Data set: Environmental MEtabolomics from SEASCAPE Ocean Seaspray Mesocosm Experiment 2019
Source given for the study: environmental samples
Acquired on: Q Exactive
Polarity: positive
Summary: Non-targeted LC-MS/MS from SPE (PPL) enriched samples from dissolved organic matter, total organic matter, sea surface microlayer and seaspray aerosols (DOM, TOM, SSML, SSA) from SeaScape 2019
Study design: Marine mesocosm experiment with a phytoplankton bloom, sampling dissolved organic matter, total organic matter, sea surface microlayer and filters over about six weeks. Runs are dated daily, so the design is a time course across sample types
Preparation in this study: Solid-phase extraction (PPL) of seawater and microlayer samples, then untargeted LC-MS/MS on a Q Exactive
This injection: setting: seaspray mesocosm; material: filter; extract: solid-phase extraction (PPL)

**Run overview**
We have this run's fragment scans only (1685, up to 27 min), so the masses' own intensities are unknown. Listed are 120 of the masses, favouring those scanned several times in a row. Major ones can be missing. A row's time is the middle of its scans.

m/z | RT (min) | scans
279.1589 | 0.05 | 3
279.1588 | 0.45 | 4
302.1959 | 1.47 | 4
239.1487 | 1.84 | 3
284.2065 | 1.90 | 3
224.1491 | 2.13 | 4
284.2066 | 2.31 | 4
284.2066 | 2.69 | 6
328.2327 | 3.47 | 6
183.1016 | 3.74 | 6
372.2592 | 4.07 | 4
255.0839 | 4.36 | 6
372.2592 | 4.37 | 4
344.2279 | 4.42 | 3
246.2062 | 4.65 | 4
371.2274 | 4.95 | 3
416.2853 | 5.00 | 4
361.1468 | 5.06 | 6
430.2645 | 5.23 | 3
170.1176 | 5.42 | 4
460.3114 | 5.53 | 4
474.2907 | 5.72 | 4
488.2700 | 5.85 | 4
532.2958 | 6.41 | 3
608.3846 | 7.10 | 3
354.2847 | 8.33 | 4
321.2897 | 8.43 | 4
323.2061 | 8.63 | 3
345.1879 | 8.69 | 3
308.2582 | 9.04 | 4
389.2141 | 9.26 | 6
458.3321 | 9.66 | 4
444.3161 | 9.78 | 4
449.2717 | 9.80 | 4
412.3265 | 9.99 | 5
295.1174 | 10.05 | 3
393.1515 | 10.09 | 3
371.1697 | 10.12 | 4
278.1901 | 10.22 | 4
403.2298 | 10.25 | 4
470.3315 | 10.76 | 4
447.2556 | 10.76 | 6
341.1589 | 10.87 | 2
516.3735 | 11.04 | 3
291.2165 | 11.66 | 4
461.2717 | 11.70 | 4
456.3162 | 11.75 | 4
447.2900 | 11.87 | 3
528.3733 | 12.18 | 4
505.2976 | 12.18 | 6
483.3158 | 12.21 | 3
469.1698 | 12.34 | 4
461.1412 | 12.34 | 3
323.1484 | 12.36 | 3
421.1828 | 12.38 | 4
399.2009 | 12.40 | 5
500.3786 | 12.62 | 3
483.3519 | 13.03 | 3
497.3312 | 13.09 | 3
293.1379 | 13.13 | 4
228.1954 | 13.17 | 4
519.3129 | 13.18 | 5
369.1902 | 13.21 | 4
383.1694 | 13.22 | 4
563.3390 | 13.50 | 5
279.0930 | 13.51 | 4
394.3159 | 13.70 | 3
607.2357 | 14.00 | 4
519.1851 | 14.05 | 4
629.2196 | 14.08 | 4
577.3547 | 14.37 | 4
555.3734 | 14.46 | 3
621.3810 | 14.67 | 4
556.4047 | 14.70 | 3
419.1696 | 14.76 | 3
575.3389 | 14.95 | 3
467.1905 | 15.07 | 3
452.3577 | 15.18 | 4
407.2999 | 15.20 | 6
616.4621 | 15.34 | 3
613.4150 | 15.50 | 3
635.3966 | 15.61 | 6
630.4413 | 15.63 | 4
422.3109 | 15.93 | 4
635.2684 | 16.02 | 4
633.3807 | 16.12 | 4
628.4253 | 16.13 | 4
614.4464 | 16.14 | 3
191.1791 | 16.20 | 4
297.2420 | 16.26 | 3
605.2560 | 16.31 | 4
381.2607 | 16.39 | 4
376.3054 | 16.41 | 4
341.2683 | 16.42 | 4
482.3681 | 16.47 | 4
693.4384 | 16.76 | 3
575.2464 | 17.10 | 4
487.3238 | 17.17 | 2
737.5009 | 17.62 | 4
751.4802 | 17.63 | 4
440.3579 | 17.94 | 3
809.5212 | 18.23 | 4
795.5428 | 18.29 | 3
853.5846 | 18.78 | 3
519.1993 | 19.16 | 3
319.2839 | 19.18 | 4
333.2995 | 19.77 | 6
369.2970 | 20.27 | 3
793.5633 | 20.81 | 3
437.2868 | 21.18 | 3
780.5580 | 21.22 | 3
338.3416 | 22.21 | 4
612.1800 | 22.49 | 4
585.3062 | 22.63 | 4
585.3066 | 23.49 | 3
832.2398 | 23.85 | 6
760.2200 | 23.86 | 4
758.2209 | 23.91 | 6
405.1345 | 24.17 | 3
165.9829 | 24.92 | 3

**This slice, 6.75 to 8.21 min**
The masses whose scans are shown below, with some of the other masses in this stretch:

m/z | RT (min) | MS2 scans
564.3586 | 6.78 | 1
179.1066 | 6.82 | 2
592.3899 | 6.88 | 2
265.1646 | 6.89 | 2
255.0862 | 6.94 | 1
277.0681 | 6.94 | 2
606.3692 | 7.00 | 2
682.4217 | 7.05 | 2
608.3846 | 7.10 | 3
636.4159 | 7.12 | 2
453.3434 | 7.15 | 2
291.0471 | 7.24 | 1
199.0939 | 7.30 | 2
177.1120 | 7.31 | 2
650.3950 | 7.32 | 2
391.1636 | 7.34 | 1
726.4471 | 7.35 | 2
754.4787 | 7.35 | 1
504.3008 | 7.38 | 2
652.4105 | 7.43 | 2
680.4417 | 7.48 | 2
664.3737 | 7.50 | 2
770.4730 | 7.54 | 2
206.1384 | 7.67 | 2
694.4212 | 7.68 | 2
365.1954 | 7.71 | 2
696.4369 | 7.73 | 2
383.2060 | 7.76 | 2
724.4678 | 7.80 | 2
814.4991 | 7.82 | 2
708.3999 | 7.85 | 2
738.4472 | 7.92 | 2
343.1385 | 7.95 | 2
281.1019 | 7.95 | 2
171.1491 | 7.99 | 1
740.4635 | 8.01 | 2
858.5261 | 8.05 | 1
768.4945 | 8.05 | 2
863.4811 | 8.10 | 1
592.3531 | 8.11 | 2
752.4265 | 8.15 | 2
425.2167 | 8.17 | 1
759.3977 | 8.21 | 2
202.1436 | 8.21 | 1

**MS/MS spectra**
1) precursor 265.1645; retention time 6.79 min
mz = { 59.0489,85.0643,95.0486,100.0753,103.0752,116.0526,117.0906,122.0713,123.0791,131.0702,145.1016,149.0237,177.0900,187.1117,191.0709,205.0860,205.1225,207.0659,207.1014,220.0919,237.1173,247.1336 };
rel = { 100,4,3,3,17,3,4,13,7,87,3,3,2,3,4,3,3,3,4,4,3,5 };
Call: C12H25O6+; most likely C12H24O6 as [M+H]+. No structure assigned.
Peak formulas, by exact mass:
- 59.0489: C3H7O+
- 103.0752: C5H11O2+
- 131.0702: C6H11O3+

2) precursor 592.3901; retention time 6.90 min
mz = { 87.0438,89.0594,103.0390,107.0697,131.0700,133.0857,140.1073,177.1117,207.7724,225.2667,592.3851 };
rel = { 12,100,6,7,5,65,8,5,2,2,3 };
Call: C26H58NO13+; most likely C26H54O13 as [M+NH4]+. No structure assigned. Class: Organooxygen compounds.
Peak formulas, by exact mass:
- 87.0438: C4H7O2+
- 89.0594: C4H9O2+
- 103.0390: C4H7O3+
- 107.0697: C4H11O3+
- 131.0700: C6H11O3+
- 133.0857: C6H13O3+
- 177.1117: C8H17O4+
- 592.3851: C26H58NO13+ (precursor)

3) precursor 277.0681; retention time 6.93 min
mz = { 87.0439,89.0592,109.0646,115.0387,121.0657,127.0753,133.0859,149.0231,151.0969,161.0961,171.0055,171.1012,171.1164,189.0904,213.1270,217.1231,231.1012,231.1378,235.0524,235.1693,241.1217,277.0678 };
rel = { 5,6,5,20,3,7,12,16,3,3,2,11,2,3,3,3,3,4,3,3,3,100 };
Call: C12H14NaO6+; most likely C12H14O6 as [M+Na]+. No structure assigned. This ion alone may not settle the call.
Peak formulas, by exact mass:
- 87.0439: C4H7O2+
- 89.0592: C4H9O2+
- 109.0646: C7H9O+
- 115.0387: C5H7O3+
- 127.0753: C7H11O2+
- 149.0231: C8H5O3+
- 277.0678: C12H14NaO6+ (precursor)

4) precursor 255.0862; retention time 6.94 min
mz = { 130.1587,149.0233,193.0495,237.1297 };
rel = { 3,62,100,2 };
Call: Comes out with scan 3, and the two masses fit one molecule, C12H14O6, as [M+Na]+ there and [M+H]+ here. That would make the ion C12H15O6+.
Peak formulas, by exact mass:
- 149.0233: C8H5O3+
- 193.0495: C10H9O4+ (C2H6O2 lost)
Possible structures for C12H14O6 [M+H]+ (probability):
- Bis(2-Hydroxyethyl) terephthalate, O=C(OCCO)c1ccc(C(=O)OCCO)cc1: 15%
- bis(2-hydroxyethyl) benzene-1,2-dicarboxylate, O=C(OCCO)c1ccccc1C(=O)OCCO: 13%
- not listed: 72%

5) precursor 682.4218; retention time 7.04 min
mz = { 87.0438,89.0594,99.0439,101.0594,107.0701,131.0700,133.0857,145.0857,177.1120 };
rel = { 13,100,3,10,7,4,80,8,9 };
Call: C29H64NO16+; most likely C29H60O16 as [M+NH4]+. No structure assigned.
Peak formulas, by exact mass:
- 87.0438: C4H7O2+
- 89.0594: C4H9O2+
- 101.0594: C5H9O2+
- 107.0701: C4H11O3+
- 133.0857: C6H13O3+
- 145.0857: C7H13O3+
- 177.1120: C8H17O4+
Possible structures for C29H60O16 [M+NH4]+ (probability):
- OCCOCCOCCOCCOCCOCCOCCOCC(O)COCCOCCOCCOCCOCCOCCO (in silico): 9%
- COC(O)COCCOCCOCCOCCOCCOCCOCCOCCOCCOCCOCCOCCOCCO: 5%
- OCCOCCOCCOCCOCCOCCOCC(O)CC(O)COCCOCCOCCOCCOCCOCCO (in silico): 3%
- not listed: 83%

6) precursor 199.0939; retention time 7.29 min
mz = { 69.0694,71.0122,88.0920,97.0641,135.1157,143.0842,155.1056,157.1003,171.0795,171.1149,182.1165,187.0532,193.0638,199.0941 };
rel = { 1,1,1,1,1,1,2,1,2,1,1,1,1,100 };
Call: Ion formula C8H16NaO4+; adduct and structure open. This ion alone may not settle the call.

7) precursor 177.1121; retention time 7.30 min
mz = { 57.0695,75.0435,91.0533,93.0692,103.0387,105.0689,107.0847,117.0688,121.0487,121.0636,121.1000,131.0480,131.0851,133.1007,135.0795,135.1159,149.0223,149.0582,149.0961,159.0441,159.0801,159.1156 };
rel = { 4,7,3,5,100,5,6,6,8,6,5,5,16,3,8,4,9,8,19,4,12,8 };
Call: C8H17O4+; most likely C8H16O4 as [M+H]+. No structure assigned.
Peak formulas, by exact mass:
- 57.0695: C4H9+
- 75.0435: C3H7O2+
- 93.0692: C7H9+
- 103.0387: C4H7O3+ (C4H10O lost)
- 105.0689: C8H9+
- 121.0487: C4H9O4+ (C4H8 lost)
Possible structures for C8H16O4 [M+H]+ (probability):
- (2-butoxyethoxy)acetic acid, CCCCOCCOCC(=O)O: 19%
- 2-butoxyethyl 2-hydroxyacetate, CCCCOCCOC(=O)CO: 3%
- not listed: 78%

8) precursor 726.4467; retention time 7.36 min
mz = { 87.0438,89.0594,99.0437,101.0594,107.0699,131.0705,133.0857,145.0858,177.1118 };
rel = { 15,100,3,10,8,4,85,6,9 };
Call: C31H68NO17+; most likely C31H64O17 as [M+NH4]+. No structure assigned. Class: Glycerolipids.
Peak formulas, by exact mass:
- 87.0438: C4H7O2+
- 89.0594: C4H9O2+
- 101.0594: C5H9O2+
- 107.0699: C4H11O3+
- 133.0857: C6H13O3+
- 145.0858: C7H13O3+
- 177.1118: C8H17O4+
Possible structures for C31H64O17 [M+NH4]+ (probability):
- OCCOCCOCCOCCOCCOCCOCCOCC(O)COCCOCCOCCOCCOCCOCCOCCO (in silico): 7%
- OCCOCCOCCOCCOCCOCCOCCOCCOCC(O)COCCOCCOCCOCCOCCOCCO (in silico): 3%
- not listed: 90%

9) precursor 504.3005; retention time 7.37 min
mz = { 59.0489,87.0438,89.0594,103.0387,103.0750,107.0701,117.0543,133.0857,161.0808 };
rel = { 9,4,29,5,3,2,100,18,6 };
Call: [M+NH4]+ of C21H42O12, probably COC(=O)COCCOCCOCCOCCOCCOCCOCCOCCOCCO. Class: Carboxylic acids and derivatives.
Peak formulas, by exact mass:
- 59.0489: C3H7O+
- 87.0438: C4H7O2+
- 89.0594: C4H9O2+
- 103.0387: C4H7O3+
- 117.0543: C5H9O3+
- 133.0857: C6H13O3+
- 161.0808: C7H13O4+
Possible structures for C21H42O12 [M+NH4]+ (probability):
- COC(=O)COCCOCCOCCOCCOCCOCCOCCOCCOCCO: 79%
- not listed: 21%

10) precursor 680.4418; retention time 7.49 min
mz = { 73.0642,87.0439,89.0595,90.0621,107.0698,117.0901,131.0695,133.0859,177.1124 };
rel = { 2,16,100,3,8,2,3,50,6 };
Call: C30H66NO15+; most likely C30H62O15 as [M+NH4]+. No structure assigned. Class: Organooxygen compounds.
Peak formulas, by exact mass:
- 87.0439: C4H7O2+
- 89.0595: C4H9O2+
- 107.0698: C4H11O3+
- 133.0859: C6H13O3+
- 177.1124: C8H17O4+
Possible structures for C30H62O15 [M+NH4]+ (probability):
- CCOCCOCCOCCOCCOCCOCCOCCOCCOCCOCCOCCOCCOCCOCCO: 43%
- OCCOCCOCCOCCOCCOCCOCCCCOCCOCCOCCOCCOCCOCCOCCO: 17%
- not listed: 40%

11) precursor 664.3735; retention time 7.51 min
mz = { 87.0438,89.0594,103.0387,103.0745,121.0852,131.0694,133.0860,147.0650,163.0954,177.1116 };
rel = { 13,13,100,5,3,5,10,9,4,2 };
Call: C28H58NO16+; most likely C28H54O16 as [M+NH4]+. No structure assigned. Class: Carboxylic acids and derivatives.
Peak formulas, by exact mass:
- 87.0438: C4H7O2+
- 89.0594: C4H9O2+
- 103.0387: C4H7O3+
- 103.0745: C5H11O2+
- 131.0694: C6H11O3+
- 133.0860: C6H13O3+
- 147.0650: C6H11O4+
- 163.0954: C7H15O4+
Possible structures for C28H54O16 [M+NH4]+ (probability):
- COC(=O)CCOCCOCCOCCOCCOCCOCCOCCOCCOCCOCCOCCOCC(=O)O: 23%
- CC(=O)OCCOCCOCCOCCOCCOCCOCCOCCOCCOCCOCCOCCOCC(=O)O: 11%
- COC(=O)COCCOCCOCCOCCOCCOCCOCCOCCOCCOCCOCCOCC(=O)OC: 9%
- COC(=O)CCOCCOCCOCCOCCOCCOCCOCCOCCOCCOCCOCCOC(=O)OC (in silico): 3%
- not listed: 54%

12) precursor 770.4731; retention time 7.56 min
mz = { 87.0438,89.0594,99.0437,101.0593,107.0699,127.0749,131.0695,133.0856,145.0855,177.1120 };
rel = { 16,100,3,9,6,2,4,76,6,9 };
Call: C33H72NO18+; most likely C33H68O18 as [M+NH4]+. No structure assigned.
Peak formulas, by exact mass:
- 87.0438: C4H7O2+
- 89.0594: C4H9O2+
- 101.0593: C5H9O2+
- 107.0699: C4H11O3+
- 131.0695: C6H11O3+
- 133.0856: C6H13O3+
- 145.0855: C7H13O3+
- 177.1120: C8H17O4+
Possible structures for C33H68O18 [M+NH4]+ (probability):
- OCCOCCOCCOCCOCCOCC(COCCOCCOCCOCCOCCO)OCCOCCOCCOCCOCCO: 13%
- not listed: 87%

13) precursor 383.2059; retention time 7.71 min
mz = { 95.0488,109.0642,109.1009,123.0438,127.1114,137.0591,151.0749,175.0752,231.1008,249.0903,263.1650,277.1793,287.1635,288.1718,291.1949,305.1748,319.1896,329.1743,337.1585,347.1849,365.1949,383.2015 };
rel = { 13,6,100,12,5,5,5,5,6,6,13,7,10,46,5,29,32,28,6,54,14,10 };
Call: Ion formula C20H31O7+; adduct and structure open.
Peak formulas, by exact mass:
- 95.0488: C6H7O+
- 109.0642: C7H9O+
- 109.1009: C8H13+
- 123.0438: C7H7O2+
- 127.1114: C8H15O+
- 137.0591: C8H9O2+
- 151.0749: C9H11O2+
- 175.0752: C11H11O2+
- 277.1793: C17H25O3+
- 287.1635: C18H23O3+
- 288.1718: C18H24O3+•
- 291.1949: C18H27O3+ (C2H4O4 lost)
- 305.1748: C18H25O4+ (C2H6O3 lost)
- 319.1896: C19H27O4+ (CH2O2 + H2O lost)
- 329.1743: C20H25O4+ (3 H2O lost)
- 347.1849: C20H27O5+ (2 H2O lost)
- 365.1949: C20H29O6+ (H2O lost)
- 383.2015: C20H31O7+ (precursor)

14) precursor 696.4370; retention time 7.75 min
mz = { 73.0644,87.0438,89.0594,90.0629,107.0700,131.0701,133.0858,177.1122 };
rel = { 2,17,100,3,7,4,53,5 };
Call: [M+NH4]+ of C30H62O16, probably HO-PEG15-OH, OCCOCCOCCOCCOCCOCCOCCOCCOCCOCCOCCOCCOCCOCCOCCO. Class: Organooxygen compounds.
Peak formulas, by exact mass:
- 87.0438: C4H7O2+
- 89.0594: C4H9O2+
- 107.0700: C4H11O3+
- 133.0858: C6H13O3+
- 177.1122: C8H17O4+
Possible structures for C30H62O16 [M+NH4]+ (probability):
- HO-PEG15-OH, OCCOCCOCCOCCOCCOCCOCCOCCOCCOCCOCCOCCOCCOCCOCCO: 89%
- not listed: 11%

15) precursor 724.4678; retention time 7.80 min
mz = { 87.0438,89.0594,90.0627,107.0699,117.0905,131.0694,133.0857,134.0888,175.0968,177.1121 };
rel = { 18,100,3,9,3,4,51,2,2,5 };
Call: Tentative composition C32H70NO16+.
Peak formulas, by exact mass:
- 87.0438: C4H7O2+
- 89.0594: C4H9O2+
- 107.0699: C4H11O3+
- 131.0694: C6H11O3+
- 133.0857: C6H13O3+
- 177.1121: C8H17O4+
Possible structures for C32H66O16 [M+NH4]+ (probability):
- OCCOCCOCCOCCOCCOCCOCCOCCCCOCCOCCOCCOCCOCCOCCOCCO (in silico): 11%
- CCOCCOCCOCCOCCOCCOCCOCCOCCOCCOCCOCCOCCOCCOCCOCCO: 4%
- not listed: 85%

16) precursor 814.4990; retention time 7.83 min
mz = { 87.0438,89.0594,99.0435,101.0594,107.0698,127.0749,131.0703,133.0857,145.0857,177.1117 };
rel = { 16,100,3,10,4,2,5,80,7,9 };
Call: C35H76NO19+; most likely C35H72O19 as [M+NH4]+. No structure assigned.
Peak formulas, by exact mass:
- 87.0438: C4H7O2+
- 89.0594: C4H9O2+
- 101.0594: C5H9O2+
- 107.0698: C4H11O3+
- 131.0703: C6H11O3+
- 133.0857: C6H13O3+
- 145.0857: C7H13O3+
- 177.1117: C8H17O4+
Possible structures for C35H72O19 [M+NH4]+ (probability):
- OCCOCCOCCOCCOCCOCCOCCOCCOCCOCCOCCOCCOCCOCCOCCOCCOCC(O)CO (in silico): 8%
- OCCOCCOCCOCCOCC(COCCOCCOCCO)(COCCOCCOCCOCCO)COCCOCCOCCOCCO: 5%
- not listed: 87%

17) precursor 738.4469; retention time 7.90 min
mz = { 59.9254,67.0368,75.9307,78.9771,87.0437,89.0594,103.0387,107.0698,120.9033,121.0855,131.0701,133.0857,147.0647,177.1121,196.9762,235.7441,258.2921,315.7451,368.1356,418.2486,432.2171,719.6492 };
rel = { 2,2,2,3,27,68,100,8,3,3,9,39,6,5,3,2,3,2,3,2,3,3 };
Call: C32H68NO17+; most likely C32H64O17 as [M+NH4]+. No structure assigned.
Peak formulas, by exact mass:
- 87.0437: C4H7O2+
- 89.0594: C4H9O2+
- 103.0387: C4H7O3+
- 107.0698: C4H11O3+
- 131.0701: C6H11O3+
- 133.0857: C6H13O3+
- 147.0647: C6H11O4+
- 177.1121: C8H17O4+
Possible structures for C32H64O17 [M+NH4]+ (probability):
- CC(C)(C)OC(=O)COCCOCCOCCOCCOCCOCCOCCOCCOCCOCCOCCOCCOCCOO (in silico): 7%
- CC(=O)OCCOCCOCCOCCOCCOCCOCCOCCOCCOCCOCCOCCOCCOCCOCCO: 4%
- not listed: 89%

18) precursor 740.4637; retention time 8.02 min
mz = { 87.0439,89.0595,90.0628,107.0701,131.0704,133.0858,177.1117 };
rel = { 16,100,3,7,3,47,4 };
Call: [M+NH4]+ of C32H66O17, probably HO-PEG16-OH, OCCOCCOCCOCCOCCOCCOCCOCCOCCOCCOCCOCCOCCOCCOCCOCCO. Class: Organooxygen compounds.
Peak formulas, by exact mass:
- 87.0439: C4H7O2+
- 89.0595: C4H9O2+
- 107.0701: C4H11O3+
- 133.0858: C6H13O3+
- 177.1117: C8H17O4+
Possible structures for C32H66O17 [M+NH4]+ (probability):
- HO-PEG16-OH, OCCOCCOCCOCCOCCOCCOCCOCCOCCOCCOCCOCCOCCOCCOCCOCCO: 84%
- not listed: 16%

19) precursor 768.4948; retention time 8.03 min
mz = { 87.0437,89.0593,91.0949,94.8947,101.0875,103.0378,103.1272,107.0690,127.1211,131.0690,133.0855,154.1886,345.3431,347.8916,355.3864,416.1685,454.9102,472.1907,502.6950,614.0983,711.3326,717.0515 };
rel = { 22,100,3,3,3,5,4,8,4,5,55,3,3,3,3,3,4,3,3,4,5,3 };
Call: C34H74NO17+; most likely C34H70O17 as [M+NH4]+. No structure assigned. Class: Organooxygen compounds. A better scan would help confirm this.
Peak formulas, by exact mass:
- 87.0437: C4H7O2+
- 89.0593: C4H9O2+
- 131.0690: C6H11O3+
- 133.0855: C6H13O3+

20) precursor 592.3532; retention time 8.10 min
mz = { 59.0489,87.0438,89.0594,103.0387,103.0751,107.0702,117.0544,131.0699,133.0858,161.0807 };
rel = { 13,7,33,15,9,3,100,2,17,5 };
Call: Tentatively COC(=O)COCCOCCOCCOCCOCCOCCOCCOCCOCCOCCOCCO (C25H50O14, [M+NH4]+). Class: Carboxylic acids and derivatives.
Peak formulas, by exact mass:
- 59.0489: C3H7O+
- 87.0438: C4H7O2+
- 89.0594: C4H9O2+
- 103.0387: C4H7O3+
- 103.0751: C5H11O2+
- 117.0544: C5H9O3+
- 133.0858: C6H13O3+
- 161.0807: C7H13O4+
Possible structures for C25H50O14 [M+NH4]+ (probability):
- COC(=O)COCCOCCOCCOCCOCCOCCOCCOCCOCCOCCOCCO: 52%
- not listed: 48%

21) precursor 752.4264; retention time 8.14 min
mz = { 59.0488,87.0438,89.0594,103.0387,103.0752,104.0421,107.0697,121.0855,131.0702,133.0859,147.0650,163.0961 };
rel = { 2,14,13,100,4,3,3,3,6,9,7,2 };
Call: Tentative composition C32H66NO18+. Class: Carboxylic acids and derivatives.
Peak formulas, by exact mass:
- 87.0438: C4H7O2+
- 89.0594: C4H9O2+
- 103.0387: C4H7O3+
- 103.0752: C5H11O2+
- 131.0702: C6H11O3+
- 133.0859: C6H13O3+
- 147.0650: C6H11O4+
Possible structures for C32H62O18 [M+NH4]+ (probability):
- COC(=O)CCOCCOCCOCCOCCOCCOCCOCCOCCOCCOCCOCCOCCOCCOCC(=O)O (in silico): 7%
- COC(=O)COCCOCCOCCOCCOCCOCCOCCOCCOCCOCCOCCOCCOCCOCC(=O)OC: 5%
- CC(=O)OCCOCCOCCOCCOCCOCCOCCOCCOCCOCCOCCOCCOCCOCCOCC(=O)O (in silico): 4%
- not listed: 84%

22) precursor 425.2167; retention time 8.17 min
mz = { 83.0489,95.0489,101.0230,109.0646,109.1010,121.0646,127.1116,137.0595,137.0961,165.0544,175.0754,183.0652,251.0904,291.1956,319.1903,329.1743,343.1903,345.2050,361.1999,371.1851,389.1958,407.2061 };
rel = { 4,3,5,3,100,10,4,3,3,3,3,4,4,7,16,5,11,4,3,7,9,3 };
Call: Ion formula C22H33O8+; adduct and structure open.
Peak formulas, by exact mass:
- 101.0230: C4H5O3+
- 109.1010: C8H13+
- 121.0646: C8H9O+
- 127.1116: C8H15O+
- 183.0652: C9H11O4+
- 291.1956: C18H27O3+
- 319.1903: C19H27O4+
- 329.1743: C20H25O4+
- 343.1903: C21H27O4+
- 345.2050: C21H29O4+ (CH4O4 lost)
- 371.1851: C22H27O5+ (3 H2O lost)
- 389.1958: C22H29O6+ (2 H2O lost)

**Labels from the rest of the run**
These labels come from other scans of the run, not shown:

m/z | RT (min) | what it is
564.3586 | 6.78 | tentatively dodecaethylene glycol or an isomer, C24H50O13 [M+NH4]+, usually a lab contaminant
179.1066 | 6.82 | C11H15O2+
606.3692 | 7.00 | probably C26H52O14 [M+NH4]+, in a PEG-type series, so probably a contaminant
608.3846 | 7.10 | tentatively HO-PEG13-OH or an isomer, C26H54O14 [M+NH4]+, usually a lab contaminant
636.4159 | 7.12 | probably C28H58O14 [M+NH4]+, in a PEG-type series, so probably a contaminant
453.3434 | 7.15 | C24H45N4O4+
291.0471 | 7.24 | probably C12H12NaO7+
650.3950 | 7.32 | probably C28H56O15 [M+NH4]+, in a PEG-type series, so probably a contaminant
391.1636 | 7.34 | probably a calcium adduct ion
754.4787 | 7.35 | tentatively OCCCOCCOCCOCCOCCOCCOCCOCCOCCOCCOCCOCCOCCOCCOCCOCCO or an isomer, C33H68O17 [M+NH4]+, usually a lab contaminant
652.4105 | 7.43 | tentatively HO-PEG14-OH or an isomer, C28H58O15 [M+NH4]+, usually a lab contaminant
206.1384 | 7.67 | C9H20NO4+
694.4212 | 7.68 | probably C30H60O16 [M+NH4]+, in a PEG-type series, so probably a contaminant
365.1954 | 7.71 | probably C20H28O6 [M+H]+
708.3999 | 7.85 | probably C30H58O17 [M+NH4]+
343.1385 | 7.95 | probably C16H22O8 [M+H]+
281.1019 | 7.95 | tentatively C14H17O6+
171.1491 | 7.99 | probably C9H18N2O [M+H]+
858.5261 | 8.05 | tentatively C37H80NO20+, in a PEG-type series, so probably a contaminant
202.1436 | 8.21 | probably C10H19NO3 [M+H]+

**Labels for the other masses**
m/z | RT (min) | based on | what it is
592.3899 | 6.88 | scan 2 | probably C26H54O13 [M+NH4]+, in a PEG-type series, so probably a contaminant
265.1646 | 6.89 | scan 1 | probably C12H24O6 [M+H]+
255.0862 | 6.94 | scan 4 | probably C12H14O6 [M+H]+
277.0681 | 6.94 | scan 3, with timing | probably [M+Na]+ of the molecule that gives 255.0862 (C12H14O6)
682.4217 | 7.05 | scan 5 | probably C29H60O16 [M+NH4]+, in a PEG-type series, so probably a contaminant
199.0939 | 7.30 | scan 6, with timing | probably [M+Na]+ of the molecule that gives 177.1120 (C8H16O4)
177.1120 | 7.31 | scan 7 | probably C8H16O4 [M+H]+
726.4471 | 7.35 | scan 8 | probably C31H64O17 [M+NH4]+, in a PEG-type series, so probably a contaminant
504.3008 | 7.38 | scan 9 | likely COC(=O)COCCOCCOCCOCCOCCOCCOCCOCCOCCO, C21H42O12 [M+NH4]+, usually a lab contaminant
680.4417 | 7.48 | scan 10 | probably C30H62O15 [M+NH4]+, in a PEG-type series, so probably a contaminant
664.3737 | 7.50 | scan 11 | probably C28H54O16 [M+NH4]+
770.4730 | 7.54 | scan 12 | probably C33H68O18 [M+NH4]+, in a PEG-type series, so probably a contaminant
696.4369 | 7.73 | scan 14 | likely HO-PEG15-OH, C30H62O16 [M+NH4]+, usually a lab contaminant
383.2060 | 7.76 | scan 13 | C20H31O7+
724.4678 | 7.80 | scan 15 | tentatively C32H70NO16+, in a PEG-type series, so probably a contaminant
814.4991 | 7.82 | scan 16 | probably C35H72O19 [M+NH4]+, in a PEG-type series, so probably a contaminant
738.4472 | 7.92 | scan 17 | probably C32H64O17 [M+NH4]+, in a PEG-type series, so probably a contaminant
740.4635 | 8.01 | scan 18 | likely HO-PEG16-OH, C32H66O17 [M+NH4]+, usually a lab contaminant
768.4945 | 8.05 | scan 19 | probably C34H70O17 [M+NH4]+, in a PEG-type series, so probably a contaminant
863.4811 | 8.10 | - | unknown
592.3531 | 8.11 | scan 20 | tentatively COC(=O)COCCOCCOCCOCCOCCOCCOCCOCCOCCOCCOCCO, C25H50O14 [M+NH4]+, usually a lab contaminant
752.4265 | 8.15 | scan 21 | tentatively C32H66NO18+
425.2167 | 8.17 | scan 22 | C22H33O8+
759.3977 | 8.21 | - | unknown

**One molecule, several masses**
- At 6.94 min, 2 masses probably come from one molecule, C12H14O6: 255.0862 [M+H]+ and 277.0681 [M+Na]+.
- At 7.31 min, 2 masses probably come from one molecule, C8H16O4: 177.1120 [M+H]+ and 199.0939 [M+Na]+.